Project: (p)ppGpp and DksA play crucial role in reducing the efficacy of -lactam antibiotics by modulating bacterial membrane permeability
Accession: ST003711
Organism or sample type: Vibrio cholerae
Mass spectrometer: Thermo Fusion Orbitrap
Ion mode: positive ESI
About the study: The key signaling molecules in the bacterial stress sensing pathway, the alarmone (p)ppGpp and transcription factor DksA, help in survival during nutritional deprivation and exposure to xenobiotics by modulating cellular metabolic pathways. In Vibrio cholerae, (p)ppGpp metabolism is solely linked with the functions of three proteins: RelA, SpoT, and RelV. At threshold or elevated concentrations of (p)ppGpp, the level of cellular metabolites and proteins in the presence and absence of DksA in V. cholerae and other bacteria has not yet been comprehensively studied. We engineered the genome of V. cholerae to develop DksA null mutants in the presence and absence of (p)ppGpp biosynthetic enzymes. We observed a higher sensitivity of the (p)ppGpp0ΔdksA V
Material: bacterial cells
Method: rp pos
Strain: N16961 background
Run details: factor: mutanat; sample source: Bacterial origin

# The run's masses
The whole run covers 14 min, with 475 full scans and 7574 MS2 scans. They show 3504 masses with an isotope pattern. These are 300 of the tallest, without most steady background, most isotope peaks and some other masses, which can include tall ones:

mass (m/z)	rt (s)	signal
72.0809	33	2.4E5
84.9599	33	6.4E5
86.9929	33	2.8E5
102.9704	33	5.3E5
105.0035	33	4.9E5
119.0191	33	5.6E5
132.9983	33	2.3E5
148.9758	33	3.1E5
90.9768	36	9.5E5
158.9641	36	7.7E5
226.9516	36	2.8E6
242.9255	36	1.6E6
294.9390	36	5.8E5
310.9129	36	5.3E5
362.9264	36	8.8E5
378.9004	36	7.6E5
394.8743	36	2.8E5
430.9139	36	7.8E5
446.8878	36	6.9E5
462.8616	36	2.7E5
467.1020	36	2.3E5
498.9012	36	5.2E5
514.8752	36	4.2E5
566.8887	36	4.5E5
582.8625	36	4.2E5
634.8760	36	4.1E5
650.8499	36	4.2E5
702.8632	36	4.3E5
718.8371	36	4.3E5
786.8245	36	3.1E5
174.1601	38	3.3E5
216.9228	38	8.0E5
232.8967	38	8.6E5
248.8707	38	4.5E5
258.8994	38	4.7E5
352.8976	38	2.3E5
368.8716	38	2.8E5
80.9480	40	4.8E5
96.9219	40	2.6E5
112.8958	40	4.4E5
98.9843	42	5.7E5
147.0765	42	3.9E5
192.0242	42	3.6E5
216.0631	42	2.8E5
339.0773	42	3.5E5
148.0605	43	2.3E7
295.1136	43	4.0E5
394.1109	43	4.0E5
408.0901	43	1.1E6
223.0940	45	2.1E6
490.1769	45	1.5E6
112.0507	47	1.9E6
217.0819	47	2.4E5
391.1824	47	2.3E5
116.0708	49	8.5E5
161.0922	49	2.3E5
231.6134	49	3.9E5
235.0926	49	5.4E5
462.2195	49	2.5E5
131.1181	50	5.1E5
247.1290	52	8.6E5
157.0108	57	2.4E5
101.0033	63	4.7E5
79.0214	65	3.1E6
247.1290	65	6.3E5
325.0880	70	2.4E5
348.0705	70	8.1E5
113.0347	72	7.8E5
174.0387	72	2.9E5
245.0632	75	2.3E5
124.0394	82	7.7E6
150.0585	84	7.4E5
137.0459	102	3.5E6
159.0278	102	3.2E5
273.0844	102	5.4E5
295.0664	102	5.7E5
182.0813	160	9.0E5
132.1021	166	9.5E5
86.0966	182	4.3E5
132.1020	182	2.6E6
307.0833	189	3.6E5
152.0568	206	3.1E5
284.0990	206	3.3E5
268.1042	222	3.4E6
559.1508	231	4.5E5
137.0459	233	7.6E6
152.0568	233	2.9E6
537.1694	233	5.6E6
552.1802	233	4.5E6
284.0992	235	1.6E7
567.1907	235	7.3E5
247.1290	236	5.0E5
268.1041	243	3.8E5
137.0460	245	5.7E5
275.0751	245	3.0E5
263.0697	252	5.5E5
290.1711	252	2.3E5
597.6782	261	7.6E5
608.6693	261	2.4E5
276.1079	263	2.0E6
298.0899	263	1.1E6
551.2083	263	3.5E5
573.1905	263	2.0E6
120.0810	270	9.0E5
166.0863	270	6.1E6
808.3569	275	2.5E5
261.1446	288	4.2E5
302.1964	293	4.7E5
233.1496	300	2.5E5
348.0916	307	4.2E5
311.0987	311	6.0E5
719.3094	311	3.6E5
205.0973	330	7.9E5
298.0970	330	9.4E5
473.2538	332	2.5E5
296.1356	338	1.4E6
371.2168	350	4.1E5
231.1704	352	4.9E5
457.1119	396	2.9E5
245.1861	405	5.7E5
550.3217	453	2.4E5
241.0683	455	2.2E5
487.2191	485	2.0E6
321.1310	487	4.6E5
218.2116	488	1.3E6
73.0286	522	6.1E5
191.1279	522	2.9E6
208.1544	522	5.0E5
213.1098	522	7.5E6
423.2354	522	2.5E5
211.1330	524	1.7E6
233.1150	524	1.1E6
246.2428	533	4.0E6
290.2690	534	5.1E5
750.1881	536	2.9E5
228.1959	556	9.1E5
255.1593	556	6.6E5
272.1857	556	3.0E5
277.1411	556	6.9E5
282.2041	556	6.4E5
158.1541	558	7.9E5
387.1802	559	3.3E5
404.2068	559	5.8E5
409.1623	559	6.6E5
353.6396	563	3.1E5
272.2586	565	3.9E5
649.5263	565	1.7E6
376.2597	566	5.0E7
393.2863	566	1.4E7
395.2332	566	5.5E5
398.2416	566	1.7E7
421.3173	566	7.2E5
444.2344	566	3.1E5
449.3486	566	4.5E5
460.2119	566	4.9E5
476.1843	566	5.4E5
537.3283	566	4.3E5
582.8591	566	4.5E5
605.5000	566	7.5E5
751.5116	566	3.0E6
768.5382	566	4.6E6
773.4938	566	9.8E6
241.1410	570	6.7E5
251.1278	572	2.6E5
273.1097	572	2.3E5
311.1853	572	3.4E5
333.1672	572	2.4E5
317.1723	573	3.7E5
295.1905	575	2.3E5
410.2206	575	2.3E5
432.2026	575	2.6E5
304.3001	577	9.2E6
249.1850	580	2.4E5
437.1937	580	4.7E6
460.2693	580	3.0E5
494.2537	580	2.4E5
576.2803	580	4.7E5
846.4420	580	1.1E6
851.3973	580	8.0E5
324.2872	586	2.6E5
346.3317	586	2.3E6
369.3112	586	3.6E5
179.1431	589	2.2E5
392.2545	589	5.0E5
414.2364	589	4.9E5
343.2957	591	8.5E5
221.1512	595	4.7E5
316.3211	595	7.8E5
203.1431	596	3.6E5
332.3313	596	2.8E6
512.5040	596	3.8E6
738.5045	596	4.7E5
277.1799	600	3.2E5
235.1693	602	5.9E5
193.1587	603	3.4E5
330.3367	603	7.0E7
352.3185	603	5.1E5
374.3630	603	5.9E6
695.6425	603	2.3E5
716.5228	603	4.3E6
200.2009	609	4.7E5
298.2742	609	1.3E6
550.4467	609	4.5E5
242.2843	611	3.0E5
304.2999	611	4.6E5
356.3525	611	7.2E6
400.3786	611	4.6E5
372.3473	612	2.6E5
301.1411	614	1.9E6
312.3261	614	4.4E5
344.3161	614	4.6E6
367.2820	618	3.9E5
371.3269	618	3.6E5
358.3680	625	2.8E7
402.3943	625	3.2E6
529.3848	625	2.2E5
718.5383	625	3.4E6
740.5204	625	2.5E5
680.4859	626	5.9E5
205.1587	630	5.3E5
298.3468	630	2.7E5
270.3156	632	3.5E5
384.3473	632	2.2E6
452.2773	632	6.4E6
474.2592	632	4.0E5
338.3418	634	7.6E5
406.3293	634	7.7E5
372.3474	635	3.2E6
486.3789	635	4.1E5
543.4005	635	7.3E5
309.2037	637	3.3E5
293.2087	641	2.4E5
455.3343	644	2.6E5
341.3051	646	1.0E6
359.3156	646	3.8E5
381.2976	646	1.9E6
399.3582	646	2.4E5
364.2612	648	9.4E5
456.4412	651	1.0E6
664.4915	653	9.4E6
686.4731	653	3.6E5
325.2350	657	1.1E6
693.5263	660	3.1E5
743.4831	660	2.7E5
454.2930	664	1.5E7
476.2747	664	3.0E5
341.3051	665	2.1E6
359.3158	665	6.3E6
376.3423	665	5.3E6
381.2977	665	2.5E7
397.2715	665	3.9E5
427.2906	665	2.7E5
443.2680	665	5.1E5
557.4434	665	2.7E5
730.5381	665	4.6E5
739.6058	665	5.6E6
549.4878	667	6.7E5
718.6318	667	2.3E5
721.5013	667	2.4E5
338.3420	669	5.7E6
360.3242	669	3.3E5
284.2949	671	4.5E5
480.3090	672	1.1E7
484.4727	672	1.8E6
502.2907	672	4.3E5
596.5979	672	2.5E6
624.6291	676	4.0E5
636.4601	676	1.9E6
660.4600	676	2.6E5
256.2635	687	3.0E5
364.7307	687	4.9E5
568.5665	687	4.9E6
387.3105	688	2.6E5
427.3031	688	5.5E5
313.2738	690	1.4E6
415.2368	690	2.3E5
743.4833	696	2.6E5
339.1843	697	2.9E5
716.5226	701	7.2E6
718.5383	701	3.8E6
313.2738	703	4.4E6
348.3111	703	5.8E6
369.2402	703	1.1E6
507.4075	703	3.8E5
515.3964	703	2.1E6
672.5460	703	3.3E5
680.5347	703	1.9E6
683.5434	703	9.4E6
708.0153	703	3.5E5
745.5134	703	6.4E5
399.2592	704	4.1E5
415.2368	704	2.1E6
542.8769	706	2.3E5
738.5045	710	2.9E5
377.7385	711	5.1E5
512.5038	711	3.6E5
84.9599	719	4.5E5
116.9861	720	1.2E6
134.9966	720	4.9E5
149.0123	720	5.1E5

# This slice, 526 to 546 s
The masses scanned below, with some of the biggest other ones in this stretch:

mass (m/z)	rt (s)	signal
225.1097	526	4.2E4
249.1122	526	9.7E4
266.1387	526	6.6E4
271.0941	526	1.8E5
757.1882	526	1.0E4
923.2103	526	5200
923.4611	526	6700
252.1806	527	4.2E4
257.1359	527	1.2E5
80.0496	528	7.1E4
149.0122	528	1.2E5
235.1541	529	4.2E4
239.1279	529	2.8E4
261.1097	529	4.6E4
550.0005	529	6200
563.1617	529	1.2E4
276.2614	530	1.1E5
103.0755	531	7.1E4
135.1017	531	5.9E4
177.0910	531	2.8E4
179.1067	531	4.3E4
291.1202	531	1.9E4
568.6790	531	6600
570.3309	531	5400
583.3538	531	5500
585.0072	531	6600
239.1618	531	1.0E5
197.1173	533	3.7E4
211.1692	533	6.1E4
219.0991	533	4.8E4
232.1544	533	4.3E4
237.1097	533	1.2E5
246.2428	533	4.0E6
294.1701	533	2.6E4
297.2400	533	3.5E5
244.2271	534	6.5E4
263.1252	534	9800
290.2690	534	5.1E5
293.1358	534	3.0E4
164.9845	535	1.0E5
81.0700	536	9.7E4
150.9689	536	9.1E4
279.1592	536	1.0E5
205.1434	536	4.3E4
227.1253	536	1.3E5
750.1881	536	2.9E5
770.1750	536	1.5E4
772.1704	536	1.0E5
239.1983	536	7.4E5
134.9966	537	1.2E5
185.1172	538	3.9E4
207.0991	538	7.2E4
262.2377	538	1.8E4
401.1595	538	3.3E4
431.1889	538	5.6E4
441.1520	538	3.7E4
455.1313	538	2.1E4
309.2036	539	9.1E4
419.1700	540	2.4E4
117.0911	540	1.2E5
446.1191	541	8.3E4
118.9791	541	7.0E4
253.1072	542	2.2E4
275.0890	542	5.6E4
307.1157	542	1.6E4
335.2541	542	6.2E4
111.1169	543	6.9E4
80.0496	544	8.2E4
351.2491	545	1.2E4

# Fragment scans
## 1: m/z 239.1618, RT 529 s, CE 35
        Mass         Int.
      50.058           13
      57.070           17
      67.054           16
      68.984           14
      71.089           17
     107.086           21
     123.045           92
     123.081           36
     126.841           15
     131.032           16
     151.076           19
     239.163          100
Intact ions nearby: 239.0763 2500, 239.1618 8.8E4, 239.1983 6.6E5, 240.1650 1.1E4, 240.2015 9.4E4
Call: Low-mass fragments fit 57.070 C4H9+. Tentative formulas, best first: C12H24NaO3+ 0.21. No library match. The spectrum may be mixed.

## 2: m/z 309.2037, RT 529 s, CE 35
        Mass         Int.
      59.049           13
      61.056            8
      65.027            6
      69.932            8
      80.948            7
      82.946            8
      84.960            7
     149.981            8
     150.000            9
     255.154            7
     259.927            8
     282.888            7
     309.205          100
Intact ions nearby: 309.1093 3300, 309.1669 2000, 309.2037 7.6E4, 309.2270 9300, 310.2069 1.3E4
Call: The ion is C16H30NaO4+. This ion alone may not settle the call.

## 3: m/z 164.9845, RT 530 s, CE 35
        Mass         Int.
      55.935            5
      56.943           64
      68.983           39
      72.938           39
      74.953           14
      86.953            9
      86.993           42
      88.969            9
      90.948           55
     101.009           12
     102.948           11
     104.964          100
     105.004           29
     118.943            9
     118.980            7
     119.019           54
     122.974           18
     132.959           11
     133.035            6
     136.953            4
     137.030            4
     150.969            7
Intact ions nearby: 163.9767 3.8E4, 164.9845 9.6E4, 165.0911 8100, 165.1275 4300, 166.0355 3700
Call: Likely inorganic or metal-containing ion. Confidence 0.80.

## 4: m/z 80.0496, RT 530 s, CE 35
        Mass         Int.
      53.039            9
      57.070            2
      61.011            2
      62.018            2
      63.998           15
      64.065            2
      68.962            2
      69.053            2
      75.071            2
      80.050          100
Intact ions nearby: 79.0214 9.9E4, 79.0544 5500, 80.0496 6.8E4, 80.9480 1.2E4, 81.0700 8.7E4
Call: Ion formula probably C5H6N+.

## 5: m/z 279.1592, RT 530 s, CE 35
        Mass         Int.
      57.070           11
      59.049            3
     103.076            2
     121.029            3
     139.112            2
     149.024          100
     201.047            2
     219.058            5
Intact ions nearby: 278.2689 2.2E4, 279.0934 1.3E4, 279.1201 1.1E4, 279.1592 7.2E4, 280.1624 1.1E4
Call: [M+H]+ of C16H22O4; probably Dibutyl phthalate, CCCCOC(=O)c1ccccc1C(=O)OCCCC or a near isomer. Confidence 0.82. Likely class: Benzene and substituted derivatives.
Peak formulas, by exact mass: 57.070 C4H9+; 149.024 C8H5O3+

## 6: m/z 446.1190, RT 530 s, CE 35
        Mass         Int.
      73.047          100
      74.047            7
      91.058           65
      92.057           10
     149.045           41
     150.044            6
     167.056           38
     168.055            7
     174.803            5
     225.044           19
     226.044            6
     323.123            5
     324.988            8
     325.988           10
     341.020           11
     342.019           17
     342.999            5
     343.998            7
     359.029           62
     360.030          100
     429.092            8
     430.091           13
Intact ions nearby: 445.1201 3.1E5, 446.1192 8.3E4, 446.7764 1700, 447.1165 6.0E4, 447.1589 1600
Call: Likely siloxane background ion. Confidence 0.95.

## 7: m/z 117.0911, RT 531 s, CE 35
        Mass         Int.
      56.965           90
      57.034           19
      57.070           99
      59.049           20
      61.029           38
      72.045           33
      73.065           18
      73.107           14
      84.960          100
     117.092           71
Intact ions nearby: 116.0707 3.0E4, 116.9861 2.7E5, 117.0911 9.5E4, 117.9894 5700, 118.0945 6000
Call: Ion C6H13O2+, likely [M+H]+ of C6H12O2; structure open. The spectrum may be mixed.

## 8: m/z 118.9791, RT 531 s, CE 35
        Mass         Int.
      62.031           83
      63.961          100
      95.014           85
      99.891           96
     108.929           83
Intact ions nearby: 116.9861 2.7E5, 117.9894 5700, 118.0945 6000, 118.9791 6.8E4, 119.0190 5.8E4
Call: Likely inorganic or metal-containing ion. Confidence 0.65. The spectrum may be mixed.

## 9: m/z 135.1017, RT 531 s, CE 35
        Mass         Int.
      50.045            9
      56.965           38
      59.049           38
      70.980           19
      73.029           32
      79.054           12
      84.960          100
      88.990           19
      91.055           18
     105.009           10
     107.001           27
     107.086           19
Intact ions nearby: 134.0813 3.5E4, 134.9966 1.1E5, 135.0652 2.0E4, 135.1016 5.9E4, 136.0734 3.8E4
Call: Ion formula probably C6H15O3+. Much of the strong signal is not assigned to this ion. The spectrum may be mixed.

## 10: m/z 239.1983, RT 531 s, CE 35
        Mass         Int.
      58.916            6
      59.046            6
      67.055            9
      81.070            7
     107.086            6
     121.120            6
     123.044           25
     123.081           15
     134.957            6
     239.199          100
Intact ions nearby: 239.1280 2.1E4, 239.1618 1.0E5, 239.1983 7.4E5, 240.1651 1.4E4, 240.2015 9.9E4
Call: Tentative formulas, best first: C13H28NaO2+ 0.16. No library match.

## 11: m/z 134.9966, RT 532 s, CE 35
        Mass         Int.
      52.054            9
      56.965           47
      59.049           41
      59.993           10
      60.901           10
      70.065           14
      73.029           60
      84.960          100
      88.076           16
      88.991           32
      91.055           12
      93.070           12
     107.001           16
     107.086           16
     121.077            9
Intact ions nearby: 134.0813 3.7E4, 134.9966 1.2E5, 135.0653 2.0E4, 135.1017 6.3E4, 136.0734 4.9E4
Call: Likely metal adduct ion. A better scan would help confirm this. Confidence 0.83. The spectrum may be mixed.

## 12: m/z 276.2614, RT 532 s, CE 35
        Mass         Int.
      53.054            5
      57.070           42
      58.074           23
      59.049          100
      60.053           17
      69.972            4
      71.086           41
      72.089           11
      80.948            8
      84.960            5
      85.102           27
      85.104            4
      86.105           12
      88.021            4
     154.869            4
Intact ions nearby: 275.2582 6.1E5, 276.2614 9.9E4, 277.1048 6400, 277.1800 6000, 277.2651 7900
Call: Ion C16H35O3+, likely [M+H]+ of C16H34O3; structure open. The selected precursor is its M+1 isotope peak. Confidence 0.92.

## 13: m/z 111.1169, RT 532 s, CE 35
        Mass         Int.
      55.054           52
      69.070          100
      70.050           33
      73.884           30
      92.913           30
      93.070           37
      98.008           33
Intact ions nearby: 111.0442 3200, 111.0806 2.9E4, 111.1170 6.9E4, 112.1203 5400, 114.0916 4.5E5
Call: The ion is C8H15+. A better scan would help confirm this.

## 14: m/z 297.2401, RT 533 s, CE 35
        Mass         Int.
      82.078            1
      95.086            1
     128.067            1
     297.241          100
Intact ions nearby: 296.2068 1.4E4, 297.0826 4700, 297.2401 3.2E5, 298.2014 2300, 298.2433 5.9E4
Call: Ion C16H34NaO3+, likely [M+Na]+ of C16H34O3; structure open. This ion alone may not settle the call. Confidence 0.92.
Peak formulas, by exact mass: 95.086 C7H11+; 297.241 precursor

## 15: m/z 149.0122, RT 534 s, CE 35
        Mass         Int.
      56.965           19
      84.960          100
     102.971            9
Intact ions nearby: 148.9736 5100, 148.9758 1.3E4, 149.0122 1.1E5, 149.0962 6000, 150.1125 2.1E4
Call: Likely calcium adduct ion: CaC3H9O4+. Confidence 0.96.

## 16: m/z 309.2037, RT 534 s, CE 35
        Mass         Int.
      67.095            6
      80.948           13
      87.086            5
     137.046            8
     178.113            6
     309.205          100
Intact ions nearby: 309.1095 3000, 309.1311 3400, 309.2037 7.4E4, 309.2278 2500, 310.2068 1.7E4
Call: Ion formula probably C16H30NaO4+. A better scan would help confirm this.

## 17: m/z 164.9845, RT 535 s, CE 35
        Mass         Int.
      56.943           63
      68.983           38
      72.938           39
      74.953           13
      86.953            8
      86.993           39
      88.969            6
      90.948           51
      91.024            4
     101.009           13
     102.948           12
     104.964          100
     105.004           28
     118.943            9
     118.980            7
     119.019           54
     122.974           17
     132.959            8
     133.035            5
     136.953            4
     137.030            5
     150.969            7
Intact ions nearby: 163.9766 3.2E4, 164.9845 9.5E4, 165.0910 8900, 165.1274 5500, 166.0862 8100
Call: Likely inorganic or metal-containing ion. Confidence 0.80.

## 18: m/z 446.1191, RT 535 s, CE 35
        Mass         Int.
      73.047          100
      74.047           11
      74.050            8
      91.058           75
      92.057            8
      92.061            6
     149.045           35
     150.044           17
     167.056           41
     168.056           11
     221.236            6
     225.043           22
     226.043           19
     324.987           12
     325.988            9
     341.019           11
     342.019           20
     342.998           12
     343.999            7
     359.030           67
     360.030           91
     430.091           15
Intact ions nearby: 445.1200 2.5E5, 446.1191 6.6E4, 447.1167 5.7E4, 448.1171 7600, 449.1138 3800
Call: Likely siloxane background ion. Confidence 0.95.

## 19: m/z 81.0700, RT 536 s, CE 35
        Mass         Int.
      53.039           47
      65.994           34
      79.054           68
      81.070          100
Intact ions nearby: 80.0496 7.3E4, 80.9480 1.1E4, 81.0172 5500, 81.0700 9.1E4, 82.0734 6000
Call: Ion formula probably C6H9+.

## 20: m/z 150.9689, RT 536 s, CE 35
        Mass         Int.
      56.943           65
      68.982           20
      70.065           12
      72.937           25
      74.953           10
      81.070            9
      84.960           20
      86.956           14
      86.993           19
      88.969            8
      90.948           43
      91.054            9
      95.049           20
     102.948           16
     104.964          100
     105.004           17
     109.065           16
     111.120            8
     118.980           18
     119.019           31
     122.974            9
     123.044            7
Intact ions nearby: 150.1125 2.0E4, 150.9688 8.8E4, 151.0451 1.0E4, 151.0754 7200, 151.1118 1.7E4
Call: Likely inorganic or metal-containing ion. Confidence 0.80.

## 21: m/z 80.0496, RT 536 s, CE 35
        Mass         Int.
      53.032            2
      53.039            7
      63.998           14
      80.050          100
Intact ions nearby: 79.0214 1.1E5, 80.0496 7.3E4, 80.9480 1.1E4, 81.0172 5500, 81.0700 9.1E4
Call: Ion formula probably C5H6N+.

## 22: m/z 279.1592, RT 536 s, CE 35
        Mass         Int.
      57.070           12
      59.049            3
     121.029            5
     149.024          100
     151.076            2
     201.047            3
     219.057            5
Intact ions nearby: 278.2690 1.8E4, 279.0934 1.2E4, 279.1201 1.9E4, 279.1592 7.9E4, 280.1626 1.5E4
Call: [M+H]+ of C16H22O4; probably Dibutyl phthalate, CCCCOC(=O)c1ccccc1C(=O)OCCCC or a near isomer. Confidence 0.82. Likely class: Benzene and substituted derivatives.
Peak formulas, by exact mass: 57.070 C4H9+; 121.029 C7H5O2+; 149.024 C8H5O3+

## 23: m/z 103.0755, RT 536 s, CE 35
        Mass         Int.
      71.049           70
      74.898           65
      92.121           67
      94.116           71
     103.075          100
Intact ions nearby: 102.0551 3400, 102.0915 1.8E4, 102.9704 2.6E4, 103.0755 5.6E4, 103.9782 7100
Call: Ion C5H11O2+, likely [M+H]+ of C5H10O2; structure open. Much of the strong signal is not assigned to this ion.

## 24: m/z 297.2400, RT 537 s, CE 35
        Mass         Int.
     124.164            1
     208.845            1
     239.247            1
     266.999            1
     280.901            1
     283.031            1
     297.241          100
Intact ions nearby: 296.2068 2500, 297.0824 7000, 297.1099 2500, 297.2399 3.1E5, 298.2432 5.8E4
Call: The ion is C16H34NaO3+. This ion alone may not settle the call.

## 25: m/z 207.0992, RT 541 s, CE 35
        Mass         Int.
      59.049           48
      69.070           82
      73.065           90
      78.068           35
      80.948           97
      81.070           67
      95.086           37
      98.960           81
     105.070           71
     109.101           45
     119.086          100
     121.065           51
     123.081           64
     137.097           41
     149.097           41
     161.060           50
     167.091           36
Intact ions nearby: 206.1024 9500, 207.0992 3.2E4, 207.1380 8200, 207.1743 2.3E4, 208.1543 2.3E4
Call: Ion formula probably C10H16NaO3+. This ion alone may not settle the call. Confidence 0.86. The spectrum may be mixed.
Peak formulas, by exact mass: 59.049 C3H7O+; 69.070 C5H9+; 73.065 C4H9O+; 81.070 C6H9+; 95.086 C7H11+; 105.070 C8H9+; 109.101 C8H13+ (loss of C2H3NaO3); 119.086 C9H11+; 121.065 C8H9O+; 123.081 C8H11O+ (loss of C2H5NaO2); 137.097 C9H13O+ (loss of CH3NaO2); 149.097 C10H13O+

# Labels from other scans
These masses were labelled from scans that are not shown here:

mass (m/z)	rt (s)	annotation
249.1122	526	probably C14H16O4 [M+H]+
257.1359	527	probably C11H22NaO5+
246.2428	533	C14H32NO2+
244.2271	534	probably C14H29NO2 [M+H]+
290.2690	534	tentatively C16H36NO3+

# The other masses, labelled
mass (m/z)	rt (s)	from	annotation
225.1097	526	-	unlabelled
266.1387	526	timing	probably [M+NH4]+ of the molecule that gives 249.1122 (C14H16O4)
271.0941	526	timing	probably [M+Na]+ of the molecule that gives 249.1122 (C14H16O4)
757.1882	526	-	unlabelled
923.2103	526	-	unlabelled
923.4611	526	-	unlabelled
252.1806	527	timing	probably [M+NH4]+ of the molecule that gives 257.1359 (C11H22O5)
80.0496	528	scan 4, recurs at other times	tentatively C5H6N+ (perhaps background, or a peak's tail)
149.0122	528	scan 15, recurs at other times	probably a calcium adduct ion (perhaps background, or a peak's tail)
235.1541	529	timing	probably [M+H]+ of the molecule that gives 257.1359 (C11H22O5)
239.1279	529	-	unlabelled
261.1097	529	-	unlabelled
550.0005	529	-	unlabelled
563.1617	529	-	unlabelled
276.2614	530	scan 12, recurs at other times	perhaps an isotope peak of C16H35O3+ (perhaps background, or a peak's tail)
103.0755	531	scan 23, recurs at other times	probably C5H10O2 [M+H]+ (the spectrum may be mixed) (perhaps background, or a peak's tail)
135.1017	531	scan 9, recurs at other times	tentatively C6H15O3+ (the spectrum may be mixed) (perhaps background, or a peak's tail)
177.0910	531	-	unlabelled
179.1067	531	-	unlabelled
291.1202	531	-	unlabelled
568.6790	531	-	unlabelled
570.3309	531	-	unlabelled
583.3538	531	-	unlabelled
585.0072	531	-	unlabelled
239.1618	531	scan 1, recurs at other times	unlabelled (perhaps background, or a peak's tail)
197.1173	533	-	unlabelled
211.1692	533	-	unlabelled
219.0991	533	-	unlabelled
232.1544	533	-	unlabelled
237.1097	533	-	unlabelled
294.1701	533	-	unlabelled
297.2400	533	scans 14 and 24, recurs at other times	probably C16H34O3 [M+Na]+ (perhaps background, or a peak's tail)
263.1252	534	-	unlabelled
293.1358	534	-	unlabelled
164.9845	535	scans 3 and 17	probably an inorganic or metal-containing ion
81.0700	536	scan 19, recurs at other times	tentatively C6H9+ (perhaps background, or a peak's tail)
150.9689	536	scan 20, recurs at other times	probably an inorganic or metal-containing ion (perhaps background, or a peak's tail)
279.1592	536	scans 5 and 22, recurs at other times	likely Dibutyl phthalate or an isomer, C16H22O4 [M+H]+, usually a lab contaminant (perhaps background, or a peak's tail)
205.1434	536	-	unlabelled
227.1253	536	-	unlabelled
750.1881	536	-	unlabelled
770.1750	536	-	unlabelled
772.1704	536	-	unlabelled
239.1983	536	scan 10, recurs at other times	unlabelled (perhaps background, or a peak's tail)
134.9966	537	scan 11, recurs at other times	probably a metal adduct ion (perhaps background, or a peak's tail)
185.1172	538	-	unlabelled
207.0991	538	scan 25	tentatively C10H16NaO3+ (the spectrum may be mixed)
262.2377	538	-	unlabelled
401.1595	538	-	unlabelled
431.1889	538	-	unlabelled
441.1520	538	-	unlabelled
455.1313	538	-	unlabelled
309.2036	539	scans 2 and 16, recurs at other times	probably C16H30NaO4+ (perhaps background, or a peak's tail)
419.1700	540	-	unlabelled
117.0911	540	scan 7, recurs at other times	probably C6H12O2 [M+H]+ (the spectrum may be mixed) (perhaps background, or a peak's tail)
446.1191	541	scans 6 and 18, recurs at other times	probably a siloxane background ion (perhaps background, or a peak's tail)
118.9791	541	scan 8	probably an inorganic or metal-containing ion
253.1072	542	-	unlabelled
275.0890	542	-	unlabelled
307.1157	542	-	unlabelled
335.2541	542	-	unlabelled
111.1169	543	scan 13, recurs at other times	probably C8H15+ (perhaps background, or a peak's tail)
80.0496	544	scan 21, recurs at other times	tentatively C5H6N+ (perhaps background, or a peak's tail)
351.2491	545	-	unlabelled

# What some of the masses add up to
- At 526 s, 3 masses probably come from one molecule, C14H16O4: 249.1122 [M+H]+, 271.0941 [M+Na]+ and 266.1387 [M+NH4]+.
- At 527 s, 3 masses probably come from one molecule, C11H22O5: 257.1359 [M+Na]+, 235.1541 [M+H]+ and 252.1806 [M+NH4]+.